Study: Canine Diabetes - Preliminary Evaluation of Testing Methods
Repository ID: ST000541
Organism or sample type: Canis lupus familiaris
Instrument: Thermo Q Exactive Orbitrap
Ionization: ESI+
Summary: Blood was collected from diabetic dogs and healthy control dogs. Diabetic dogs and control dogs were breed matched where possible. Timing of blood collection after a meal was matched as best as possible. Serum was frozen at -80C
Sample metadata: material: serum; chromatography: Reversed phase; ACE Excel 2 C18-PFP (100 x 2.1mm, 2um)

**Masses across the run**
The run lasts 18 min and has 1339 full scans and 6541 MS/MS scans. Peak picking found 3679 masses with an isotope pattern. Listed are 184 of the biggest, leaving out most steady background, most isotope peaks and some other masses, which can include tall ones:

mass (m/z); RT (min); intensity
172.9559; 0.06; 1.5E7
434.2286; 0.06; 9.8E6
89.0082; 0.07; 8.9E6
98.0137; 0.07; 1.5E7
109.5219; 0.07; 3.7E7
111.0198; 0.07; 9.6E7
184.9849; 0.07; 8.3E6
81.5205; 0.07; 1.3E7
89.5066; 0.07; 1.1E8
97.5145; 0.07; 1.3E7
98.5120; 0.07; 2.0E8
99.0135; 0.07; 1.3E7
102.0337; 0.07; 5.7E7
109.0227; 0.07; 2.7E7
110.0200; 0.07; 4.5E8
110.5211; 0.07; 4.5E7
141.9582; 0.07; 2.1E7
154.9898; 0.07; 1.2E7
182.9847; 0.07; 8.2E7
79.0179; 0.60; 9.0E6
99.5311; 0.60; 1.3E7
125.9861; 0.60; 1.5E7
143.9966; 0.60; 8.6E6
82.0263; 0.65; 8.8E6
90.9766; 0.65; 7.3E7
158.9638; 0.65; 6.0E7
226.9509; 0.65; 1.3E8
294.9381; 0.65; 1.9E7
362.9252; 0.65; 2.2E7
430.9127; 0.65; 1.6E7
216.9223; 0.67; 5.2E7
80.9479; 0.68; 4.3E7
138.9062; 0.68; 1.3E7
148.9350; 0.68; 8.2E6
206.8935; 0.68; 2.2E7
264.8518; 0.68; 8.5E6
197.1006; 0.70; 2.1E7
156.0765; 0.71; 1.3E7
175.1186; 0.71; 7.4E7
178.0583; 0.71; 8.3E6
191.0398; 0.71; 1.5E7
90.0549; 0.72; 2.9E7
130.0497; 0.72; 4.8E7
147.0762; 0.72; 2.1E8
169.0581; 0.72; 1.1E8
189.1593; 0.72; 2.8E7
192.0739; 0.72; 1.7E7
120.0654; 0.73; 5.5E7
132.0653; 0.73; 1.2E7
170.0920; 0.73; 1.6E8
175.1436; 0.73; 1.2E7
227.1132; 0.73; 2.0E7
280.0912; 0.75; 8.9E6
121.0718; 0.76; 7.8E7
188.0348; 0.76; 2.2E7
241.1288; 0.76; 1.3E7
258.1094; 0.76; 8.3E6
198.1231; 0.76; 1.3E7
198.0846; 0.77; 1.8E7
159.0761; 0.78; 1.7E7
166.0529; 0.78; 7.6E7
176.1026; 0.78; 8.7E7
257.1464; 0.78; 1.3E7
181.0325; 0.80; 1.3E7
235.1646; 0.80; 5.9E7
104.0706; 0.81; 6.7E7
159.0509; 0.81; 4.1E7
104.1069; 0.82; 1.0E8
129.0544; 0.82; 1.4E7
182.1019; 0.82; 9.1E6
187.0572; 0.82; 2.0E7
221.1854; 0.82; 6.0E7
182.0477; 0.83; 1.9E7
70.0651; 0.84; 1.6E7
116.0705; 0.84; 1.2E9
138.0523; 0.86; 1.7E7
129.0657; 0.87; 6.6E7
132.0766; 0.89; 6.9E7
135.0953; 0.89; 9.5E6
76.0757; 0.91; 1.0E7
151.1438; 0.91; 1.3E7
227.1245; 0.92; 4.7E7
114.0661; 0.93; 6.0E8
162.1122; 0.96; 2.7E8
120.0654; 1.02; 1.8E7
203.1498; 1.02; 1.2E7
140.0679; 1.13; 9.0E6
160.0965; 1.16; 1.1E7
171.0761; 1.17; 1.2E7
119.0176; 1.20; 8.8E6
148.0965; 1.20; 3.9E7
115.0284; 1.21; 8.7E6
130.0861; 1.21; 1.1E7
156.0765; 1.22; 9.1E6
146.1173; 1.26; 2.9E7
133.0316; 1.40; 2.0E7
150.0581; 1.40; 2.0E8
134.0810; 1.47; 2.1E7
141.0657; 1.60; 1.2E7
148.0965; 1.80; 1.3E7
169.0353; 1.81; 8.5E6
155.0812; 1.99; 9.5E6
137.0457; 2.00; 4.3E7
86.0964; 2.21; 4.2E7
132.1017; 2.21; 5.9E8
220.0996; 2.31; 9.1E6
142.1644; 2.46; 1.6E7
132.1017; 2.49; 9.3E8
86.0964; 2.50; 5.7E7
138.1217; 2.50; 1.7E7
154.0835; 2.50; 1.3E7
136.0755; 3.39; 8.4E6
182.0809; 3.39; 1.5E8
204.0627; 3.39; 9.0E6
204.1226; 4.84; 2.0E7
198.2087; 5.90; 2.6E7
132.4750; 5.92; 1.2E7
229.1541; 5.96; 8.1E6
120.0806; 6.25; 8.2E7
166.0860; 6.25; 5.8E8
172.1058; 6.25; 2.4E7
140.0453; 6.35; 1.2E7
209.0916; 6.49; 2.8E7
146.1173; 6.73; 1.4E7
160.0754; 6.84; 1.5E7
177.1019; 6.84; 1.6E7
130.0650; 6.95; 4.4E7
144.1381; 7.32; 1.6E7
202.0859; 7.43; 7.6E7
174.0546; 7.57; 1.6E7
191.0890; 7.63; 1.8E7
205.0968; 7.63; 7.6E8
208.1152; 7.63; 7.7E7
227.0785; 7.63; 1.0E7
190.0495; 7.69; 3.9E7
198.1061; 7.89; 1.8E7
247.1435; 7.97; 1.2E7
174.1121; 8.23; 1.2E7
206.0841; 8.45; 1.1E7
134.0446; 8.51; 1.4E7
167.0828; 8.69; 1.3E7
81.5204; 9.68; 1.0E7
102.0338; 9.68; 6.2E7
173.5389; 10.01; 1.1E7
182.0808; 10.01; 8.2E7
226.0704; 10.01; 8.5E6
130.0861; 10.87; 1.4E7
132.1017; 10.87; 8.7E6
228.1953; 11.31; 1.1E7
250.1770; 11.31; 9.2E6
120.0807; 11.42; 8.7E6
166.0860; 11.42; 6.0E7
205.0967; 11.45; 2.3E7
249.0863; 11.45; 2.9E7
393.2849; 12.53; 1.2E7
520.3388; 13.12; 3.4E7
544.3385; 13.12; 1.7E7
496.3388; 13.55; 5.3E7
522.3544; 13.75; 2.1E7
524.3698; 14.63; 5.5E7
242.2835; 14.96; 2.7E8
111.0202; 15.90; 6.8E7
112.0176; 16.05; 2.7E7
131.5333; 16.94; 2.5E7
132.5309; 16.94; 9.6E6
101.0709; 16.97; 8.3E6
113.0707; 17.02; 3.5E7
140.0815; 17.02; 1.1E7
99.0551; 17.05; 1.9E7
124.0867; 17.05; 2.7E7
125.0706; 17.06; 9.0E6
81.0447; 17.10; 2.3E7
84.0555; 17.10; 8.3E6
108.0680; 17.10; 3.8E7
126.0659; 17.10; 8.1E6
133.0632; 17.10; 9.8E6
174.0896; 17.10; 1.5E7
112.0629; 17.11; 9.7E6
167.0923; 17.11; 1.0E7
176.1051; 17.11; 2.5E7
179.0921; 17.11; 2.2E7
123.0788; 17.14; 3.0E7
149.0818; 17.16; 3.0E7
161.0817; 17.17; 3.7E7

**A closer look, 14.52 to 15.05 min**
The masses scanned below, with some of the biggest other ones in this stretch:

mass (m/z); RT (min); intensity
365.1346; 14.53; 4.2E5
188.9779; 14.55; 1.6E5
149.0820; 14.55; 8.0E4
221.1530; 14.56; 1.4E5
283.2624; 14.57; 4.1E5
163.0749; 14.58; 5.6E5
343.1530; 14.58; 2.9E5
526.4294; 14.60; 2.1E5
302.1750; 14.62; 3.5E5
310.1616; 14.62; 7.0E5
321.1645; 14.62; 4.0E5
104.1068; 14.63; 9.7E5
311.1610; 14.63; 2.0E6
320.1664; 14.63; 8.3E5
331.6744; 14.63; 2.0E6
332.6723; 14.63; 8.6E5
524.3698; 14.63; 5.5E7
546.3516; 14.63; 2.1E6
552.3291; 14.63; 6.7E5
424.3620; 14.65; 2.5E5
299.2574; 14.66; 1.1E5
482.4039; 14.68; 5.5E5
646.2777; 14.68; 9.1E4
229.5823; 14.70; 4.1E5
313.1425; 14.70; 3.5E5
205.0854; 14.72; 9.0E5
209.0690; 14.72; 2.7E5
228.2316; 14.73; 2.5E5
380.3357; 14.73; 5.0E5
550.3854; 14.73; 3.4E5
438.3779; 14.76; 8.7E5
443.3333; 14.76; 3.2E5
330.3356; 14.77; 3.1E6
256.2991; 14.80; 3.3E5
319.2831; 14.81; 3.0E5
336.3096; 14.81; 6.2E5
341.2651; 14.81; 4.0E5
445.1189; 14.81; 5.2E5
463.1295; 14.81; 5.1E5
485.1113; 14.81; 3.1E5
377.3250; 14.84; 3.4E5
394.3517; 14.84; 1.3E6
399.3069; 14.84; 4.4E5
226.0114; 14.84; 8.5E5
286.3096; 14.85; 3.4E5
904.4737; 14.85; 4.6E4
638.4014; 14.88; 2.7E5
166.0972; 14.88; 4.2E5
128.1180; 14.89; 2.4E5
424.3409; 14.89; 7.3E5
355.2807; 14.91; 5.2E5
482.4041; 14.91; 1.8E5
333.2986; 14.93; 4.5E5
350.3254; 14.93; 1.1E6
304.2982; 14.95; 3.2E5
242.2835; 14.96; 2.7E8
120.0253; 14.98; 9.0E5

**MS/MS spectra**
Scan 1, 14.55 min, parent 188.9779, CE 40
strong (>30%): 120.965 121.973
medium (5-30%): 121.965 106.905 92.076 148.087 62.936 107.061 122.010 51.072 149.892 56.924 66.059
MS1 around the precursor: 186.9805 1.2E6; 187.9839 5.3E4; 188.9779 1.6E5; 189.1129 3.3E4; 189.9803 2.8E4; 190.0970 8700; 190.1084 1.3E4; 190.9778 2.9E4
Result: Reads as inorganic or metal-containing ion. Confidence 0.80.

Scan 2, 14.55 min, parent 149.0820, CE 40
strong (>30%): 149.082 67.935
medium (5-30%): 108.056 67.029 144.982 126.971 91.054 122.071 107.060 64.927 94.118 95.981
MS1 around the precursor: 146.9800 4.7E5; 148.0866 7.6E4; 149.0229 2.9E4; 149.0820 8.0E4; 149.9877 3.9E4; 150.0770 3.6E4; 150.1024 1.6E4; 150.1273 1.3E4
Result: Ion formula probably C7H9N4+. The call may need more than this one scan.

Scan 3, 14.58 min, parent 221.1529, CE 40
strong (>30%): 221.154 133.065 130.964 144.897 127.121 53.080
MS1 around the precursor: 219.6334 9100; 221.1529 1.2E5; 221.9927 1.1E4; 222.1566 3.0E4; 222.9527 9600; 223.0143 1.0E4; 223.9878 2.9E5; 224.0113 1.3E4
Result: Ion formula probably C14H21O2+. Some main peaks are unassigned, so the spectrum may be mixed.

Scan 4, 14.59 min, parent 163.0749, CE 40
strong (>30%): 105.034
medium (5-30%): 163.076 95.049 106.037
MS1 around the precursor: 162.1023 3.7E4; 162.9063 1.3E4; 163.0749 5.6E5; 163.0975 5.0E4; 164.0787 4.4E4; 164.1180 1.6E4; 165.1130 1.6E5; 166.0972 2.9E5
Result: Ion formula C10H11O2+; adduct and structure open. Confidence 1.00.
Peak assignments:
163.076 C10H11O2+ precursor
105.034 C7H5O+ (C3H6O lost)
95.049 C6H7O+ (C4H4O lost)

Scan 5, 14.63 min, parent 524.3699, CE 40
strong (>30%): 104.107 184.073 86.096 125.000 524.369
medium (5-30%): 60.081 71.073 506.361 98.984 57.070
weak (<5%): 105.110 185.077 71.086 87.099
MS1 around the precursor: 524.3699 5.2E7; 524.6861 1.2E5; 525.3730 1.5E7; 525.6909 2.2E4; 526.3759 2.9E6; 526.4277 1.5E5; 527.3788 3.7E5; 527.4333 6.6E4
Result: Lipid: LPC 18:0 (C26H54NO7P, [M+H]+).
Peak assignments:
524.369 C26H55NO7P+ precursor
506.361 C26H53NO6P+ (H2O lost)
184.073 C5H15NO4P+
125.000 C2H6O4P+
104.107 C5H14NO+
98.984 H4O4P+
86.096 C5H12N+
60.081 C3H10N+
57.070 C4H9+

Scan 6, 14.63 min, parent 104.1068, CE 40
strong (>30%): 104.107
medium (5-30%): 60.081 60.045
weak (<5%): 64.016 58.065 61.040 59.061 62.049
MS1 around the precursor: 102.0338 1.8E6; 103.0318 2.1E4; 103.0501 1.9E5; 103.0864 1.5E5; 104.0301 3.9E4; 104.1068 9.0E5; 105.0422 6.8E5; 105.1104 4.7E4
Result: Ion formula C5H14NO+; adduct and structure open. May be an in-source fragment. Confidence 1.00.
Peak assignments:
104.107 C5H14NO+ precursor
60.081 C3H10N+ (C2H4O lost)
60.045 C2H6NO+ (C3H8 lost)
58.065 C3H8N+ (C2H6O lost)

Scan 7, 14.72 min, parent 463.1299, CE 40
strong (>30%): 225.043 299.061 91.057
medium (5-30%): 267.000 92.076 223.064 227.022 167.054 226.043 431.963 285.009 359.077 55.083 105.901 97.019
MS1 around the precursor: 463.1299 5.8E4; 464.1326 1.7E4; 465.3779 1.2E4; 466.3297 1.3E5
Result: Reads as siloxane background ion. Confidence 0.92.

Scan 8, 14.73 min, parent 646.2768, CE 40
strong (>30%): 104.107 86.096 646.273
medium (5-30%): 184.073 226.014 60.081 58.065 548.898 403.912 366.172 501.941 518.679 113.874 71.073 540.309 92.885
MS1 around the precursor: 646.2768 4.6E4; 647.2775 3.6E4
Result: No annotation.

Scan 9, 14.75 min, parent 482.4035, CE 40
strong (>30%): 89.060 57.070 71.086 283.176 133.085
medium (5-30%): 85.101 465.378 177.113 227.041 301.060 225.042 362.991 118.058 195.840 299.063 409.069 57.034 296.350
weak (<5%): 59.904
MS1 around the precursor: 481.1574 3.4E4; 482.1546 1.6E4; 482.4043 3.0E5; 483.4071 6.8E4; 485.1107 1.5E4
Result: Likely formula C25H52O7 ([M+NH4]+, ion C25H56NO7+). Confidence 0.96.
Peak assignments:
465.378 C25H53O7+ (NH3 lost)
85.101 C6H13+
71.086 C5H11+
57.070 C4H9+
57.034 C3H5O+

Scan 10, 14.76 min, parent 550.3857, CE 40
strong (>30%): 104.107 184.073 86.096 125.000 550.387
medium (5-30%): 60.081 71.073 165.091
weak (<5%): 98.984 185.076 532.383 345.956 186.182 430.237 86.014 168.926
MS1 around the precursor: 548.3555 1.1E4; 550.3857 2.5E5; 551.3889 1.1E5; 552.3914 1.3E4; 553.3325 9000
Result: [M+H]+ of LPC 20:1, C28H56NO7P (rule-based lipid annotation).
Peak assignments:
550.387 C28H57NO7P+ precursor
184.073 C5H15NO4P+
165.091 C10H13O2+
125.000 C2H6O4P+
104.107 C5H14NO+
98.984 H4O4P+
86.096 C5H12N+
60.081 C3H10N+

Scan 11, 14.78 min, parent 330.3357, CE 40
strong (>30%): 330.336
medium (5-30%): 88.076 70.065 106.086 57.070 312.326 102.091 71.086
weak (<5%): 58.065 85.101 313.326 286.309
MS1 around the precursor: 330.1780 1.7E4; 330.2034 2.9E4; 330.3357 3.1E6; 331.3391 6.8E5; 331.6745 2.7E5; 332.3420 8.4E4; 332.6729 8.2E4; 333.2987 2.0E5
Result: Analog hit: Lauryldiethanolamine | CCCCCCCCCCCCN(CCO)CCO | [M+H]+ | delta +56.0626 | +C4H8. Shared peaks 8, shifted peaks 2. So [M+H]+ of C20H43NO2. Probably C4H8 more (longer chain); the site is not known.
Peak assignments:
330.336 C20H44NO2+ precursor
312.326 C20H42NO+ (H2O lost)
286.309 C18H40NO+ (C2H4O lost)
106.086 C4H12NO2+
102.091 C5H12NO+
88.076 C4H10NO+
85.101 C6H13+
71.086 C5H11+
70.065 C4H8N+
58.065 C3H8N+
57.070 C4H9+

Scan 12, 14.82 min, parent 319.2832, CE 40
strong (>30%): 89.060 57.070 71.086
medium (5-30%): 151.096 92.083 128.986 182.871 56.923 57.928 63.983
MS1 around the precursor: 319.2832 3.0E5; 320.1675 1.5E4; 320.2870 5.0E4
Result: [M+H]+ of C18H38O4; probably Triethylene Glycol Monododecyl Ether, CCCCCCCCCCCCOCCOCCOCCO or a near isomer. Confidence 0.73.
Peak assignments:
151.096 C6H15O4+ (C12H24 lost)
71.086 C5H11+
57.070 C4H9+

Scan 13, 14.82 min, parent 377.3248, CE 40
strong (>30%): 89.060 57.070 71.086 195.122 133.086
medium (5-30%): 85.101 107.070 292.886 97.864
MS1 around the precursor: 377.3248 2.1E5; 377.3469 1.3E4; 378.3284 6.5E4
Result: [M+H]+ of C21H44O5; a weak lead is 2-[2-[2-(2-tridecoxyethoxy)ethoxy]ethoxy]ethanol, CCCCCCCCCCCCCOCCOCCOCCOCCO or something close to it. Confidence 0.58.
Peak assignments:
107.070 C4H11O3+
85.101 C6H13+
71.086 C5H11+
57.070 C4H9+

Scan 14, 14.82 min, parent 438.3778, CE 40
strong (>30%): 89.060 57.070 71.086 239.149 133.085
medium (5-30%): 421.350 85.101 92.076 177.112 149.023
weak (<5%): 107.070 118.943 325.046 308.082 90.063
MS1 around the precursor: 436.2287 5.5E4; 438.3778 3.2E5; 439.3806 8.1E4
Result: Likely formula C23H48O6 ([M+NH4]+, ion C23H52NO6+). Confidence 0.97. Likely class: Organooxygen compounds.
Peak assignments:
239.149 C10H23O6+ (C13H29N lost)
107.070 C4H11O3+
85.101 C6H13+
71.086 C5H11+
57.070 C4H9+

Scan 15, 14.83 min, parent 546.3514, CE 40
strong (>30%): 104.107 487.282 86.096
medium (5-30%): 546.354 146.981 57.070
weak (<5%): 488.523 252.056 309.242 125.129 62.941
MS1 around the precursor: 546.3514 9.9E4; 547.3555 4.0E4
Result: This mass peaks at the same time as that of scan 5, and the two masses fit one molecule, C26H54NO7P, as [M+H]+ there and [M+Na]+ here. That would make the ion C26H54NNaO7P+.
Peak assignments:
546.354 C26H54NNaO7P+ precursor
309.242 C19H33O3+
146.981 C2H5NaO4P+
104.107 C5H14NO+
86.096 C5H12N+
57.070 C4H9+

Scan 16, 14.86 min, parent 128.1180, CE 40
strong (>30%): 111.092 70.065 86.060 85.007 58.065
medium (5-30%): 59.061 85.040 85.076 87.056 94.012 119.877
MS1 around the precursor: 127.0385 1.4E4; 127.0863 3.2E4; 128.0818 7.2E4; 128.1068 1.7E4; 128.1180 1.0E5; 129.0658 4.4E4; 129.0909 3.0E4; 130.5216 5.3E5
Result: Likely formula C6H13N3 ([M+H]+, ion C6H14N3+). Confidence 0.86.
Ranked candidates for C6H13N3 [M+H]+:
22% 2-(2-methyl-4,5-dihydroimidazol-1-yl)ethanamine, CC1=NCCN1CCN
6% (2-methyl-1,4,5,6-tetrahydropyrimidin-6-yl)methanamine, CC1=NCCC(CN)N1
4% 2,6-dimethyl-1,4,5,6-tetrahydropyrimidin-4-amine, CC1=NC(N)CC(C)N1
68% not listed
Peak assignments:
111.092 C6H11N2+ (NH3 lost)
85.076 C4H9N2+ (C2H5N lost)
70.065 C4H8N+ (C2H6N2 lost)
59.061 C2H7N2+ (C4H7N lost)
58.065 C3H8N+ (C3H6N2 lost)

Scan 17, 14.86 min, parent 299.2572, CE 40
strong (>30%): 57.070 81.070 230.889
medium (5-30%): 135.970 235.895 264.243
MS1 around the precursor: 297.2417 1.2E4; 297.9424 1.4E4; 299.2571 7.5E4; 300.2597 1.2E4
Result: Ion formula probably C18H35O3+. Confidence 0.80.
Peak assignments:
81.070 C6H9+
57.070 C4H9+

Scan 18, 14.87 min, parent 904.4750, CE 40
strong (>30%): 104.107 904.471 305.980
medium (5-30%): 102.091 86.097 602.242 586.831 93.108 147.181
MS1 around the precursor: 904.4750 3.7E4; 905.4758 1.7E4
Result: No confident match or formula.

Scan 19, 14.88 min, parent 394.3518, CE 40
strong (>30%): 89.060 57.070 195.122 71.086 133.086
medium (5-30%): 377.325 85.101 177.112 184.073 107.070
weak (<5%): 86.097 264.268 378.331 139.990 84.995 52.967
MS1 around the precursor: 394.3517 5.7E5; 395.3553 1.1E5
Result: Elutes with scan 13, and together they fit one molecule, C21H44O5, as [M+H]+ there and [M+NH4]+ here. So this ion is probably C21H48NO5+.
Peak assignments:
377.325 C21H45O5+ (NH3 lost)
264.268 C18H34N+
195.122 C8H19O5+ (C13H29N lost)
107.070 C4H11O3+
85.101 C6H13+
71.086 C5H11+
57.070 C4H9+

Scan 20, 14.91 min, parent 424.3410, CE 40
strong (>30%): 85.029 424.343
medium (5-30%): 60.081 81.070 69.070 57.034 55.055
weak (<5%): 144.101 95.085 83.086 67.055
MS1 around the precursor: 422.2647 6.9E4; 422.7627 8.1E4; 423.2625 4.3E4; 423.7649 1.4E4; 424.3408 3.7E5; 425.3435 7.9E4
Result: Ion formula C25H46NO4+; adduct and structure open. Confidence 1.00.
Peak assignments:
424.343 C25H46NO4+ precursor
85.029 C4H5O2+
81.070 C6H9+
69.070 C5H9+
60.081 C3H10N+
57.034 C3H5O+
55.055 C4H7+

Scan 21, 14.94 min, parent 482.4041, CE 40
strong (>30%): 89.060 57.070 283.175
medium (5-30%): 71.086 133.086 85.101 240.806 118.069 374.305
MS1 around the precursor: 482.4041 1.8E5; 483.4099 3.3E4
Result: Likely formula C25H52O7 ([M+NH4]+, ion C25H56NO7+). Confidence 0.92. Likely class: Organooxygen compounds. A better scan would help confirm this.
Ranked candidates for C25H52O7 [M+NH4]+:
43% CCCCCCCCCCCCCOCCOCCOCCOCCOCCOCCO
57% not listed
Peak assignments:
283.175 C12H27O7+ (C13H29N lost)
85.101 C6H13+
71.086 C5H11+
57.070 C4H9+

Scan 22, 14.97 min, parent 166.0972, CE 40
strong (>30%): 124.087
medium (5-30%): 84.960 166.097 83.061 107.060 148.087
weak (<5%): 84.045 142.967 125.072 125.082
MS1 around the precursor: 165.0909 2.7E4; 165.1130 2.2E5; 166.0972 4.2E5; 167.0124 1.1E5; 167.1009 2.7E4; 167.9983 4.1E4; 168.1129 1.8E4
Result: Likely formula C8H11N3O ([M+H]+, ion C8H12N3O+). Confidence 0.84.
Peak assignments:
166.097 C8H12N3O+ precursor
148.087 C8H10N3+ (H2O lost)
124.087 C6H10N3+ (C2H2O lost)
107.060 C6H7N2+ (C2H5NO lost)
83.061 C4H7N2+ (C4H5NO lost)

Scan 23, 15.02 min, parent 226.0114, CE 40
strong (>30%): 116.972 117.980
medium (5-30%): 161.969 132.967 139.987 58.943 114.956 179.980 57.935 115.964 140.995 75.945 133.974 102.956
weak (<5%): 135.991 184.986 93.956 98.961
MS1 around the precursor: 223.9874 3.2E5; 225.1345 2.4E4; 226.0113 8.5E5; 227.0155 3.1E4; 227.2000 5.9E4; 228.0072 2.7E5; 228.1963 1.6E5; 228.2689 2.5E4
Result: Reads as inorganic or metal-containing ion. Confidence 0.80.

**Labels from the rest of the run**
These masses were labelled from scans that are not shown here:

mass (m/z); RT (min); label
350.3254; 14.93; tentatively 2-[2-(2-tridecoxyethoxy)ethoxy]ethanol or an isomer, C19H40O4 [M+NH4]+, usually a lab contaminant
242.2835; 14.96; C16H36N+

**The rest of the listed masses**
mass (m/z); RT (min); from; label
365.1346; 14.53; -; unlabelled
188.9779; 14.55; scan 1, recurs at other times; probably an inorganic or metal-containing ion (perhaps background, or a peak's tail)
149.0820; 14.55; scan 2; tentatively C7H9N4+
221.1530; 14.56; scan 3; tentatively C14H21O2+ (the spectrum may be mixed)
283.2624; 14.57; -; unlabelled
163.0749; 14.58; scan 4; C10H11O2+
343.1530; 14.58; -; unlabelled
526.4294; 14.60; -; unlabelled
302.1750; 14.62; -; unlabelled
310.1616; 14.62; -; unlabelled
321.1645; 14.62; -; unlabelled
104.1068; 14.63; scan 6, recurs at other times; C5H14NO+ (perhaps background, or a peak's tail)
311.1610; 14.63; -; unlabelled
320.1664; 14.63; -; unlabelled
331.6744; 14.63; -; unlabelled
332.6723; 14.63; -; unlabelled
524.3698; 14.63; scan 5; LPC 18:0, C26H54NO7P [M+H]+
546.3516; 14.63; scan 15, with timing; probably [M+Na]+ of the molecule that gives 524.3698 (LPC 18:0)
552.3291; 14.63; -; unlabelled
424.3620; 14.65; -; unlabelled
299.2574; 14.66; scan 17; tentatively C18H35O3+
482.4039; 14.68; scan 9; probably C25H52O7 [M+NH4]+
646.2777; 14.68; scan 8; unlabelled
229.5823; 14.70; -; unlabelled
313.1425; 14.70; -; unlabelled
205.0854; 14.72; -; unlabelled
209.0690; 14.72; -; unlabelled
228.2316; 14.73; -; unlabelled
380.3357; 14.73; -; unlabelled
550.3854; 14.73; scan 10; LPC 20:1, C28H56NO7P [M+H]+
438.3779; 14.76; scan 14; probably C23H48O6 [M+NH4]+
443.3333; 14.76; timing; probably [M+Na]+ of the molecule that gives 438.3779 (C23H48O6)
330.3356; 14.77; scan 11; probably C20H43NO2 [M+H]+
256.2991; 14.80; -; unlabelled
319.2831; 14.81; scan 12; likely Triethylene Glycol Monododecyl Ether or an isomer, C18H38O4 [M+H]+, usually a lab contaminant
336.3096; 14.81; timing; probably [M+NH4]+ of the molecule that gives 319.2831 (likely Triethylene Glycol Monododecyl Ether or an isomer), usually a lab contaminant
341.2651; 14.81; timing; probably [M+Na]+ of the molecule that gives 319.2831 (likely Triethylene Glycol Monododecyl Ether or an isomer), usually a lab contaminant
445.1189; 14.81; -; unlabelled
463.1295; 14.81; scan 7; probably a siloxane background ion
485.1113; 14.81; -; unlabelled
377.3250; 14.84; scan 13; tentatively 2-[2-[2-(2-tridecoxyethoxy)ethoxy]ethoxy]ethanol or an isomer, C21H44O5 [M+H]+, usually a lab contaminant
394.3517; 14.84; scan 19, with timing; probably [M+NH4]+ of the molecule that gives 377.3250 (C21H44O5), usually a lab contaminant
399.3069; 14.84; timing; probably [M+Na]+ of the molecule that gives 377.3250 (C21H44O5), usually a lab contaminant
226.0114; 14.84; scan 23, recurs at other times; probably an inorganic or metal-containing ion (perhaps background, or a peak's tail)
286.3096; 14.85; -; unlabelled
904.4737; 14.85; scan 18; unlabelled
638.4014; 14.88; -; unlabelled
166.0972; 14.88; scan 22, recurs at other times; probably C8H11N3O [M+H]+ (perhaps background, or a peak's tail)
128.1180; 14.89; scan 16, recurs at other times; probably C6H13N3 [M+H]+ (perhaps background, or a peak's tail)
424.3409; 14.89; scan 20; C25H46NO4+
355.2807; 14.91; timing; probably [M+Na]+ of the molecule that gives 350.3254 (tentatively 2-[2-(2-tridecoxyethoxy)ethoxy]ethanol or an isomer), usually a lab contaminant
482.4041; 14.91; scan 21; probably C25H52O7 [M+NH4]+
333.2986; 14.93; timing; probably [M+H]+ of the molecule that gives 350.3254 (tentatively 2-[2-(2-tridecoxyethoxy)ethoxy]ethanol or an isomer), usually a lab contaminant
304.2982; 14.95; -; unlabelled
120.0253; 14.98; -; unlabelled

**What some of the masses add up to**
- At 14.63 min, 2 masses probably come from one molecule, LPC 18:0 (C26H54NO7P): 524.3698 [M+H]+ and 546.3516 [M+Na]+.
- At 14.76 min, 2 masses probably come from one molecule, C23H48O6: 438.3779 [M+NH4]+ and 443.3333 [M+Na]+.
- At 14.81 min, 3 masses probably come from one molecule, likely Triethylene Glycol Monododecyl Ether or an isomer (C18H38O4), usually a lab contaminant: 319.2831 [M+H]+, 341.2651 [M+Na]+ and 336.3096 [M+NH4]+.
- At 14.84 min, 3 masses probably come from one molecule, tentatively 2-[2-[2-(2-tridecoxyethoxy)ethoxy]ethoxy]ethanol or an isomer (C21H44O5), usually a lab contaminant: 377.3250 [M+H]+, 399.3069 [M+Na]+ and 394.3517 [M+NH4]+.
- At 14.93 min, 3 masses probably come from one molecule, tentatively 2-[2-(2-tridecoxyethoxy)ethoxy]ethanol or an isomer (C19H40O4), usually a lab contaminant: 350.3254 [M+NH4]+, 333.2986 [M+H]+ and 355.2807 [M+Na]+.